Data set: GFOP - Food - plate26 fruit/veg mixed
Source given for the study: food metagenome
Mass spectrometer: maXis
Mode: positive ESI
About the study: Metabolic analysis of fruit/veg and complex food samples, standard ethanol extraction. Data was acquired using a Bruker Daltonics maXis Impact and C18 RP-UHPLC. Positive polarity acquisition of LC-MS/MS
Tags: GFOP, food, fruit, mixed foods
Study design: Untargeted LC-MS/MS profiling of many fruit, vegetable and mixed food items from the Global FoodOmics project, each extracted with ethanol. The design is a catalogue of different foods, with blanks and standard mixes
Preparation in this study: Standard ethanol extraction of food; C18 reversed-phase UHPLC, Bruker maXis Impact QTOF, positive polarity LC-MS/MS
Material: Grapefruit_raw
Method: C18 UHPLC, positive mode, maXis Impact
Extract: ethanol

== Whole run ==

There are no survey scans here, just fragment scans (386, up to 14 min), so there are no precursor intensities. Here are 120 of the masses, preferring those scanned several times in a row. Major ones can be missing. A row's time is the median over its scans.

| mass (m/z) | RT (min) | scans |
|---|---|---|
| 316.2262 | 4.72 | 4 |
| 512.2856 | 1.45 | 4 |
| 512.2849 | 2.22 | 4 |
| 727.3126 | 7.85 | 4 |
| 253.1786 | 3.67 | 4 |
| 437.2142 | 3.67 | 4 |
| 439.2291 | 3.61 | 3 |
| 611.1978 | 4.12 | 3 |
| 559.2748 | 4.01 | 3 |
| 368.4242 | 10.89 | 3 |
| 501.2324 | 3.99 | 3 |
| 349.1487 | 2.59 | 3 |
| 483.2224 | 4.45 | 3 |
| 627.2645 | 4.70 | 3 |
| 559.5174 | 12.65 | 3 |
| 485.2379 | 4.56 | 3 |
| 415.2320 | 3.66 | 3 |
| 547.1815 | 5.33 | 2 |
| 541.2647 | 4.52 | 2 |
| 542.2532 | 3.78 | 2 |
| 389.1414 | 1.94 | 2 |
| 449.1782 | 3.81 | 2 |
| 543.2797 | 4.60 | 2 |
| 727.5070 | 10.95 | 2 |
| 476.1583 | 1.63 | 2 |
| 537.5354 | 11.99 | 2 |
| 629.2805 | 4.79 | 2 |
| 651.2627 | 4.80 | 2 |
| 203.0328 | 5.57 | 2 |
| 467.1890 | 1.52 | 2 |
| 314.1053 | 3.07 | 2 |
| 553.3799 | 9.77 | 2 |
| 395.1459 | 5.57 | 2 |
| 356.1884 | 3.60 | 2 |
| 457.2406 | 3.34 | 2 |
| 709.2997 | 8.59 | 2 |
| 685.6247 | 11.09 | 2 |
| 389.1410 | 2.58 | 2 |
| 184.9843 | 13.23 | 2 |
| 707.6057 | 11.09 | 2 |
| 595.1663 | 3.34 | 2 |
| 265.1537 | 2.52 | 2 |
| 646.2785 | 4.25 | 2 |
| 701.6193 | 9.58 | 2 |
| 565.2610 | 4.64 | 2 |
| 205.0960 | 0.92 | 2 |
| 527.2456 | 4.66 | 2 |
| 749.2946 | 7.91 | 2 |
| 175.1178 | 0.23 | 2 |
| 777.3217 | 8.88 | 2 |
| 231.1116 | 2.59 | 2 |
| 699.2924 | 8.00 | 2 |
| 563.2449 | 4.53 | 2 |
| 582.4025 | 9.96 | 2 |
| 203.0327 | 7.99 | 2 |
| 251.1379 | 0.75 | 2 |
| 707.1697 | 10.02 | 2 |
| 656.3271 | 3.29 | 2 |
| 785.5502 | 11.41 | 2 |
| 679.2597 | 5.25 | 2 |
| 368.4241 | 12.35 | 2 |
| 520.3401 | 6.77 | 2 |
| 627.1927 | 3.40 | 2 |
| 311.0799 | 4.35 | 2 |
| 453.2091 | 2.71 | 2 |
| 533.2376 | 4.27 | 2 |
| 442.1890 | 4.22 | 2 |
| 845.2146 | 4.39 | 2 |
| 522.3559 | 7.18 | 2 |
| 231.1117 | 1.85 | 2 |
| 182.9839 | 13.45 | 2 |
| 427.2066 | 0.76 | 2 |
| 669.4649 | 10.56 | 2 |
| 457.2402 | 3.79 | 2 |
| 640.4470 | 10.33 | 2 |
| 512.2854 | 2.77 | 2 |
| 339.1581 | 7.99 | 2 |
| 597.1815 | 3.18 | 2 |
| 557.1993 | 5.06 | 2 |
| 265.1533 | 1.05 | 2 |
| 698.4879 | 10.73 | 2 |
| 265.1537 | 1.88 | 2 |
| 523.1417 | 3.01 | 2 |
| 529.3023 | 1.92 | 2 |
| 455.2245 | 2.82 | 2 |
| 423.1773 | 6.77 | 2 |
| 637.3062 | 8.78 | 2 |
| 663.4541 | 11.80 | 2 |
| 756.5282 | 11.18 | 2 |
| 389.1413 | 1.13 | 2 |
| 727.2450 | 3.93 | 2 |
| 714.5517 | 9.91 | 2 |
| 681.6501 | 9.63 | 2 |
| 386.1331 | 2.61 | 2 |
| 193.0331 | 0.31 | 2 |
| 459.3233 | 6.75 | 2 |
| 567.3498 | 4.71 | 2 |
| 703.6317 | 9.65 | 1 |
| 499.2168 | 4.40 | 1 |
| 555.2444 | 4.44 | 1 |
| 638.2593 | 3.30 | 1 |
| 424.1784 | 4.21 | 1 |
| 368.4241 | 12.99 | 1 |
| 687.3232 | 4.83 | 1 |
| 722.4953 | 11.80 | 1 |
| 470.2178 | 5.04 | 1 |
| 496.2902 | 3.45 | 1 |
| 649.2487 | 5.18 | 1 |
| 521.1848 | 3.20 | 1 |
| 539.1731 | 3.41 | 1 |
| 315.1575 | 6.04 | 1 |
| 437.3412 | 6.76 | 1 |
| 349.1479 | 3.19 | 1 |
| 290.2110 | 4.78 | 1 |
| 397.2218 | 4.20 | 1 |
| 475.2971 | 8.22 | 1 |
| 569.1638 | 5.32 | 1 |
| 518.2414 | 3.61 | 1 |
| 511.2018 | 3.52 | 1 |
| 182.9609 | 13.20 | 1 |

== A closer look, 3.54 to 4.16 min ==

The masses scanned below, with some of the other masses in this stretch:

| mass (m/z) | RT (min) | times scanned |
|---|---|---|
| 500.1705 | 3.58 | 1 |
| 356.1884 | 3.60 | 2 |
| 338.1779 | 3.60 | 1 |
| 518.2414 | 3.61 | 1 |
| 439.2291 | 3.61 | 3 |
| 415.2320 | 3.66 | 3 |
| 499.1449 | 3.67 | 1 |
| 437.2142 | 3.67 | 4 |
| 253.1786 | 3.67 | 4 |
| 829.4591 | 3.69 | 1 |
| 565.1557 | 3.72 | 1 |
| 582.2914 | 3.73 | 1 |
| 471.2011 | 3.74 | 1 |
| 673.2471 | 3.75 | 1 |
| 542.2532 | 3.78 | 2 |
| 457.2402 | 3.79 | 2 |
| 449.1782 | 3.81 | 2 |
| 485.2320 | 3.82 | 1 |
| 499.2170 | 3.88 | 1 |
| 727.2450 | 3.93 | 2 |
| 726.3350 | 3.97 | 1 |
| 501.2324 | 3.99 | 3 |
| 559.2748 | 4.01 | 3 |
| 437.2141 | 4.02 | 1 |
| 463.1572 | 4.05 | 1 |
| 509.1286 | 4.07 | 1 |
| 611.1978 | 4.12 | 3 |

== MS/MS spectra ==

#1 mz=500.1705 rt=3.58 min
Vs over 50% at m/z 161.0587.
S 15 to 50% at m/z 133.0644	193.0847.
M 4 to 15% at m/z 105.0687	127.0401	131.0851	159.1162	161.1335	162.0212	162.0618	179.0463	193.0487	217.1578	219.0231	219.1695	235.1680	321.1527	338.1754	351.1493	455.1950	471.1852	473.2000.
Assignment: C21H30N3O9S+; most likely C21H29N3O9S as [M+H]+. No structure assigned. This scan alone may not settle the call.
Peak formulas, by exact mass: 235.1680 = C15H23O2+; 219.1695 = C10H23N2O3+; 217.1578 = C15H21O+; 193.0847 = C11H13O3+; 193.0487 = C10H9O4+; 162.0212 = C5H8NO3S+; 161.1335 = C9H21S+; 161.0587 = C10H9O2+; 159.1162 = C12H15+; 133.0644 = C9H9O+; 131.0851 = C10H11+; 105.0687 = C8H9+
Structure candidates for C21H29N3O9S [M+H]+, most likely first: S-sinapylglutathione, COc1cc(C=CCSCC(NC(=O)CCC(N)C(=O)O)C(=O)NCC(=O)O)cc(OC)c1O (0.34); sinapyl-glutathione, COc1cc(C=CCNC(CCC(=O)NC(CS)C(=O)NCC(=O)O)C(=O)O)cc(OC)c1O (0.05); not listed (0.61)

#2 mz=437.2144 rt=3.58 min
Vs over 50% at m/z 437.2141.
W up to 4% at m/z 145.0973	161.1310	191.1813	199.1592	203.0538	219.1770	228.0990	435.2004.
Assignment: Ion formula C21H34NaO8+; adduct and structure open. Another ion of the same compound would help confirm this.

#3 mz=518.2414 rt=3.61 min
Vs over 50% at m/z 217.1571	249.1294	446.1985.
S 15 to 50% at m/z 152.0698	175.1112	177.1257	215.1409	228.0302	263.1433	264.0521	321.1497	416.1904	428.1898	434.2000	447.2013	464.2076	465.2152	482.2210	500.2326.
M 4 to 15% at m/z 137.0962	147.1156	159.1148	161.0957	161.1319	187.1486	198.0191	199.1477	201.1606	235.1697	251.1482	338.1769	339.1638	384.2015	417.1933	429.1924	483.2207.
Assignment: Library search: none. Ranked ion formulas (unconfirmed): C20H40NO14+ 0.72. Assuming C20H40NO14+: assigned product ions: 500.2326 C20H38NO13+, 482.2210 C20H36NO12+, 465.2152 C17H37O14+, 464.2076 C20H34NO11+, 446.1985 C20H32NO10+, 434.2000 C19H32NO10+, 428.1898 C20H30NO9+, 416.1904 C19H30NO9+, 384.2015 C19H30NO7+, 339.1638 C14H27O9+, 338.1769 C14H28NO8+, 321.1497 C14H25O8+, 264.0521 C5H14NO11+, 263.1433 C19H19O+, 251.1482 C11H23O6+, 249.1294 C11H21O6+, 235.1697 C15H23O2+, 217.1571 C15H21O+, 215.1409 C15H19O+, 201.1606 C15H21+, 199.1477 C15H19+, 187.1486 C14H19+, 177.1257 C12H17O+, 175.1112 C12H15O+, 161.1319 C12H17+, 161.0957 C11H13O+, 159.1148 C12H15+, 152.0698 C8H10NO2+, 147.1156 C11H15+, 137.0962 C9H13O+. Precursor loses H2O to 500.2326, 2 H2O to 482.2210, 3 H2O to 464.2076, C6H12O6 to 338.1769.

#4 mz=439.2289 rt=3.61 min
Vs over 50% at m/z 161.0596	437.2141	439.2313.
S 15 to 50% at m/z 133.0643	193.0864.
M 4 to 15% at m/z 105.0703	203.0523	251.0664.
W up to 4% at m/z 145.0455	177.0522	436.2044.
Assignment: Ion formula probably C21H36NaO8+. Another ion of the same compound would help confirm this.
Peak formulas, by exact mass: 439.2313 = C21H36NaO8+ (precursor); 193.0864 = C11H13O3+; 161.0596 = C10H9O2+; 145.0455 = C4H10NaO4+; 133.0643 = C9H9O+; 105.0703 = C8H9+

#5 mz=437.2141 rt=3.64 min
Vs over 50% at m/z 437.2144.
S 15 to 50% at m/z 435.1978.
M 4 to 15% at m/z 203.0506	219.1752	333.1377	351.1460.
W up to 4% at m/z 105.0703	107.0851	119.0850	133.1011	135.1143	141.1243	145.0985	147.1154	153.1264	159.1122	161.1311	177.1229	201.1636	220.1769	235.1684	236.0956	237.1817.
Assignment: Ion formula C21H34NaO8+; adduct and structure open. Another ion of the same compound would help confirm this.

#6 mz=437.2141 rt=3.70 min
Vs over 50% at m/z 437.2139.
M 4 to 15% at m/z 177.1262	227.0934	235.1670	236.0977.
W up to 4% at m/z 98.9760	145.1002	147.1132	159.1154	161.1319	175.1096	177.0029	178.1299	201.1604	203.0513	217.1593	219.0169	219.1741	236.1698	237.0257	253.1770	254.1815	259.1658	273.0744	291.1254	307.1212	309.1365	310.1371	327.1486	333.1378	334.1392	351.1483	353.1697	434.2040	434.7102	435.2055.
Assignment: C21H34NaO8+; most likely C21H34O8 as [M+Na]+. No structure assigned. Class: Prenol lipids. Another ion of the same compound would help confirm this.
Peak formulas, by exact mass: 437.2139 = C21H34NaO8+ (precursor); 219.1741 = C15H23O+; 217.1593 = C15H21O+; 203.0513 = C6H12NaO6+; 177.1262 = C12H17O+; 177.0029 = C5H5O7+; 161.1319 = C12H17+; 159.1154 = C12H15+; 145.1002 = C11H13+

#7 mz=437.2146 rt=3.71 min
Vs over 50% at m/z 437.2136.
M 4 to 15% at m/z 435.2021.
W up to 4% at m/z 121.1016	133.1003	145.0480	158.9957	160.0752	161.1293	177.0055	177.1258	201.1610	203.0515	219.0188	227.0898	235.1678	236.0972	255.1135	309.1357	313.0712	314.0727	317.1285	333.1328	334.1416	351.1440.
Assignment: Ion formula C21H34NaO8+; adduct and structure open. Another ion of the same compound would help confirm this.

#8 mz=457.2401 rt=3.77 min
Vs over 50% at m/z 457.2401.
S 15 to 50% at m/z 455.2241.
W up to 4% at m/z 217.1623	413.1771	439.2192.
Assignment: Ion formula C21H38NaO9+; adduct and structure open. This scan alone may not settle the call.

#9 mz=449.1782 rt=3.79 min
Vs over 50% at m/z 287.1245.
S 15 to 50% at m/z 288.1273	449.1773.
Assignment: C21H30NaO9+; most likely C21H30O9 as [M+Na]+. No structure assigned.
Peak formulas, by exact mass: 449.1773 = C21H30NaO9+ (precursor); 287.1245 = C15H20NaO4+

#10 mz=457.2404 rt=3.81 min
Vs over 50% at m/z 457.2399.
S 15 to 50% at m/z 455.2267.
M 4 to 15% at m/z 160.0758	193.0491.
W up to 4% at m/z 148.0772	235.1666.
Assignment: Ion formula probably C21H38NaO9+. This scan alone may not settle the call.

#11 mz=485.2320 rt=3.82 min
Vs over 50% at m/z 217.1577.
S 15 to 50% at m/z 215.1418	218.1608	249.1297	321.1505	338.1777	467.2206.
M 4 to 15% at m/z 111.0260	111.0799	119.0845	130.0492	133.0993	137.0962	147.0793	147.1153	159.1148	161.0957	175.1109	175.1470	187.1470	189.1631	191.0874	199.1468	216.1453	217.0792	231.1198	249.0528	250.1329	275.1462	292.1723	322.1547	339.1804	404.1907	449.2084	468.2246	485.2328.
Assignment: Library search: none. Ranked ion formulas (unconfirmed): C19H37N2O12+ 0.26. Precursor loses H2O to 467.2206.

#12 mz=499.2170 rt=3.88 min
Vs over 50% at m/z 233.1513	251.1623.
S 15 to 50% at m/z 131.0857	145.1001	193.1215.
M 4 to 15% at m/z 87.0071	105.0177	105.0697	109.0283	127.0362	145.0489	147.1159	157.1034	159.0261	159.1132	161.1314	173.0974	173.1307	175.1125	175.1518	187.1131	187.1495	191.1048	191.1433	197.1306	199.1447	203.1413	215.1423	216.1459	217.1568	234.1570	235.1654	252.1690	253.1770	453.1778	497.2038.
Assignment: Ion formula probably C24H35O11+.
Peak formulas, by exact mass: 453.1778 = C22H29O10+ (loss of C2H6O); 253.1770 = C15H25O3+; 251.1623 = C15H23O3+; 235.1654 = C15H23O2+; 233.1513 = C15H21O2+; 217.1568 = C15H21O+; 215.1423 = C15H19O+; 203.1413 = C14H19O+; 199.1447 = C15H19+; 197.1306 = C15H17+; 193.1215 = C12H17O2+; 191.1433 = C13H19O+; 191.1048 = C12H15O2+; 175.1125 = C12H15O+; 173.1307 = C13H17+; 161.1314 = C12H17+; 159.0261 = C6H7O5+; 147.1159 = C11H15+; 145.1001 = C11H13+; 145.0489 = C6H9O4+; 131.0857 = C10H11+; 109.0283 = C6H5O2+; 105.0697 = C8H9+; 105.0177 = C3H5O4+; 87.0071 = C3H3O3+

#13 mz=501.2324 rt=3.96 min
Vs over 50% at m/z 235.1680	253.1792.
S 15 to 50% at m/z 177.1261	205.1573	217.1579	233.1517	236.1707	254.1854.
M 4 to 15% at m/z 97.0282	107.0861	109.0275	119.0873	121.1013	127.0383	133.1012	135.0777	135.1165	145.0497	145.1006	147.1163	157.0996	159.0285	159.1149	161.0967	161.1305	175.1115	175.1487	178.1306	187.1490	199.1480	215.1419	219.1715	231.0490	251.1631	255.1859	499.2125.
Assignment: C24H37O11+; most likely C24H36O11 as [M+H]+. No structure assigned.
Peak formulas, by exact mass: 253.1792 = C15H25O3+; 251.1631 = C15H23O3+; 235.1680 = C15H23O2+; 233.1517 = C15H21O2+; 231.0490 = C9H11O7+; 219.1715 = C15H23O+; 217.1579 = C15H21O+; 215.1419 = C15H19O+; 205.1573 = C14H21O+; 199.1480 = C15H19+; 187.1490 = C14H19+; 177.1261 = C12H17O+; 175.1487 = C13H19+; 175.1115 = C12H15O+; 161.1305 = C12H17+; 161.0967 = C11H13O+; 159.1149 = C12H15+; 159.0285 = C6H7O5+; 157.0996 = C12H13+; 147.1163 = C11H15+; 145.1006 = C11H13+; 145.0497 = C6H9O4+; 135.1165 = C10H15+; 133.1012 = C10H13+; 127.0383 = C6H7O3+; 121.1013 = C9H13+; 109.0275 = C6H5O2+; 107.0861 = C8H11+; 97.0282 = C5H5O2+

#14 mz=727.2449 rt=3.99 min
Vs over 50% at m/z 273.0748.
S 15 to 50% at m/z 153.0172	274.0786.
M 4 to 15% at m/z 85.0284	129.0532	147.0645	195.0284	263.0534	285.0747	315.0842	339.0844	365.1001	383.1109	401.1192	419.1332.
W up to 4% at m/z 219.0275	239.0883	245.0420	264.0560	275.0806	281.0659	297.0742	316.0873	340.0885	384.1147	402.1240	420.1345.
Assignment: C33H43O18+; most likely C33H42O18 as [M+H]+. No structure assigned. Class: Flavonoids.
Peak formulas, by exact mass: 401.1192 = C21H21O8+; 383.1109 = C21H19O7+; 365.1001 = C21H17O6+; 339.0844 = C19H15O6+; 315.0842 = C17H15O6+; 285.0747 = C16H13O5+; 273.0748 = C15H13O5+; 263.0534 = C13H11O6+; 195.0284 = C9H7O5+; 153.0172 = C7H5O4+; 147.0645 = C6H11O4+; 129.0532 = C6H9O3+; 85.0284 = C4H5O2+
Structure candidates for C33H42O18 [M+H]+, most likely first: Naringin 6''-rhamnoside, CC1OC(OCC2OC(Oc3cc(O)c4c(c3)OC(c3ccc(O)cc3)CC4=O)C(OC3OC(C)C(O)C(O)C3O)C(O)C2O)C(O)C(O)C1O (0.16); CC1OC(OC2C(OC3C(Oc4cc(O)c5c(c4)OC(c4ccc(O)cc4)CC5=O)OC(CO)C(O)C3O)OC(C)C(O)C2O)C(O)C(O)C1O (in silico) (0.04); not listed (0.80)

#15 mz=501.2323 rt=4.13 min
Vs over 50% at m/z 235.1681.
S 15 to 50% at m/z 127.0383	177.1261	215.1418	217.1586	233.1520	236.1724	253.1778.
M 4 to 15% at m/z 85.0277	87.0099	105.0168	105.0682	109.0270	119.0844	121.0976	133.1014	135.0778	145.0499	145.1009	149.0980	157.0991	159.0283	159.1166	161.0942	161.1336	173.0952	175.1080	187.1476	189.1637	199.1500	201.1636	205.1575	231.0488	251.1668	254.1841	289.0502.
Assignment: C24H37O11+; most likely C24H36O11 as [M+H]+. No structure assigned.
Peak formulas, by exact mass: 253.1778 = C15H25O3+; 235.1681 = C15H23O2+; 233.1520 = C15H21O2+; 231.0488 = C9H11O7+; 217.1586 = C15H21O+; 215.1418 = C15H19O+; 205.1575 = C14H21O+; 201.1636 = C15H21+; 189.1637 = C14H21+; 187.1476 = C14H19+; 177.1261 = C12H17O+; 173.0952 = C12H13O+; 161.0942 = C11H13O+; 159.1166 = C12H15+; 159.0283 = C6H7O5+; 157.0991 = C12H13+; 145.1009 = C11H13+; 145.0499 = C6H9O4+; 135.0778 = C9H11O+; 133.1014 = C10H13+; 127.0383 = C6H7O3+; 119.0844 = C9H11+; 109.0270 = C6H5O2+; 105.0682 = C8H9+; 105.0168 = C3H5O4+; 85.0277 = C4H5O2+

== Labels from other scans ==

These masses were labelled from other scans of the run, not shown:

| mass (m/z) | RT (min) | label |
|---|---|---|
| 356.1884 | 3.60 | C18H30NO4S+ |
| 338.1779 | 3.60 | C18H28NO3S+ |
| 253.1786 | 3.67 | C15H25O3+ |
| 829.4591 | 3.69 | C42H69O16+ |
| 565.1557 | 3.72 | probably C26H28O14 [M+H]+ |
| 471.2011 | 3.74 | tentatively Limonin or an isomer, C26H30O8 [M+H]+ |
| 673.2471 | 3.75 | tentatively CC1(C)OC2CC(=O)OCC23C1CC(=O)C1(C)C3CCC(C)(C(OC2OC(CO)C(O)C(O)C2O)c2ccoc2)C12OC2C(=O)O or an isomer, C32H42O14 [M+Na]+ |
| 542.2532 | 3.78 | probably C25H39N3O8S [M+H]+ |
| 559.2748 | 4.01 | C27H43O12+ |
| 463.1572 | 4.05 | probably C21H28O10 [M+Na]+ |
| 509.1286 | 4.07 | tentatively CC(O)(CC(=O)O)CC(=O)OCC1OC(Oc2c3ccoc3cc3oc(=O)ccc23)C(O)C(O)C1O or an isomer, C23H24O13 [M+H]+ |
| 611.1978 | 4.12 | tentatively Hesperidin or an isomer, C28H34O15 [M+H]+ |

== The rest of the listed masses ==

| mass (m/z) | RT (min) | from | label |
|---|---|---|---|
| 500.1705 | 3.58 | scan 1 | probably C21H29N3O9S [M+H]+ |
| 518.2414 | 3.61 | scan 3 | no label |
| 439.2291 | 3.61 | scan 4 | tentatively C21H36NaO8+ |
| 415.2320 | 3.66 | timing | probably [M+H]+ of the molecule that gives 437.2142 (C21H34O8) |
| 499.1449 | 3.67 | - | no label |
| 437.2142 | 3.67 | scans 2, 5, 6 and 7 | probably C21H34O8 [M+Na]+ |
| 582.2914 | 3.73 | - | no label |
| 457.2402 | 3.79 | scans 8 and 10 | probably C21H38NaO9+ |
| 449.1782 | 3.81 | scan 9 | probably C21H30O9 [M+Na]+ |
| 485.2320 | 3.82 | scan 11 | no label |
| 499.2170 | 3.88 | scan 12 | tentatively C24H35O11+ |
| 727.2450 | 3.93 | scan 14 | probably C33H42O18 [M+H]+ |
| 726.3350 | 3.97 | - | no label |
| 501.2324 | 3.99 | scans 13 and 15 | probably C24H36O11 [M+H]+ |
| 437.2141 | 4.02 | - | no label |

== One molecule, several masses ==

- At 3.67 min, 2 masses probably come from one molecule, C21H34O8: 437.2142 [M+Na]+ and 415.2320 [M+H]+.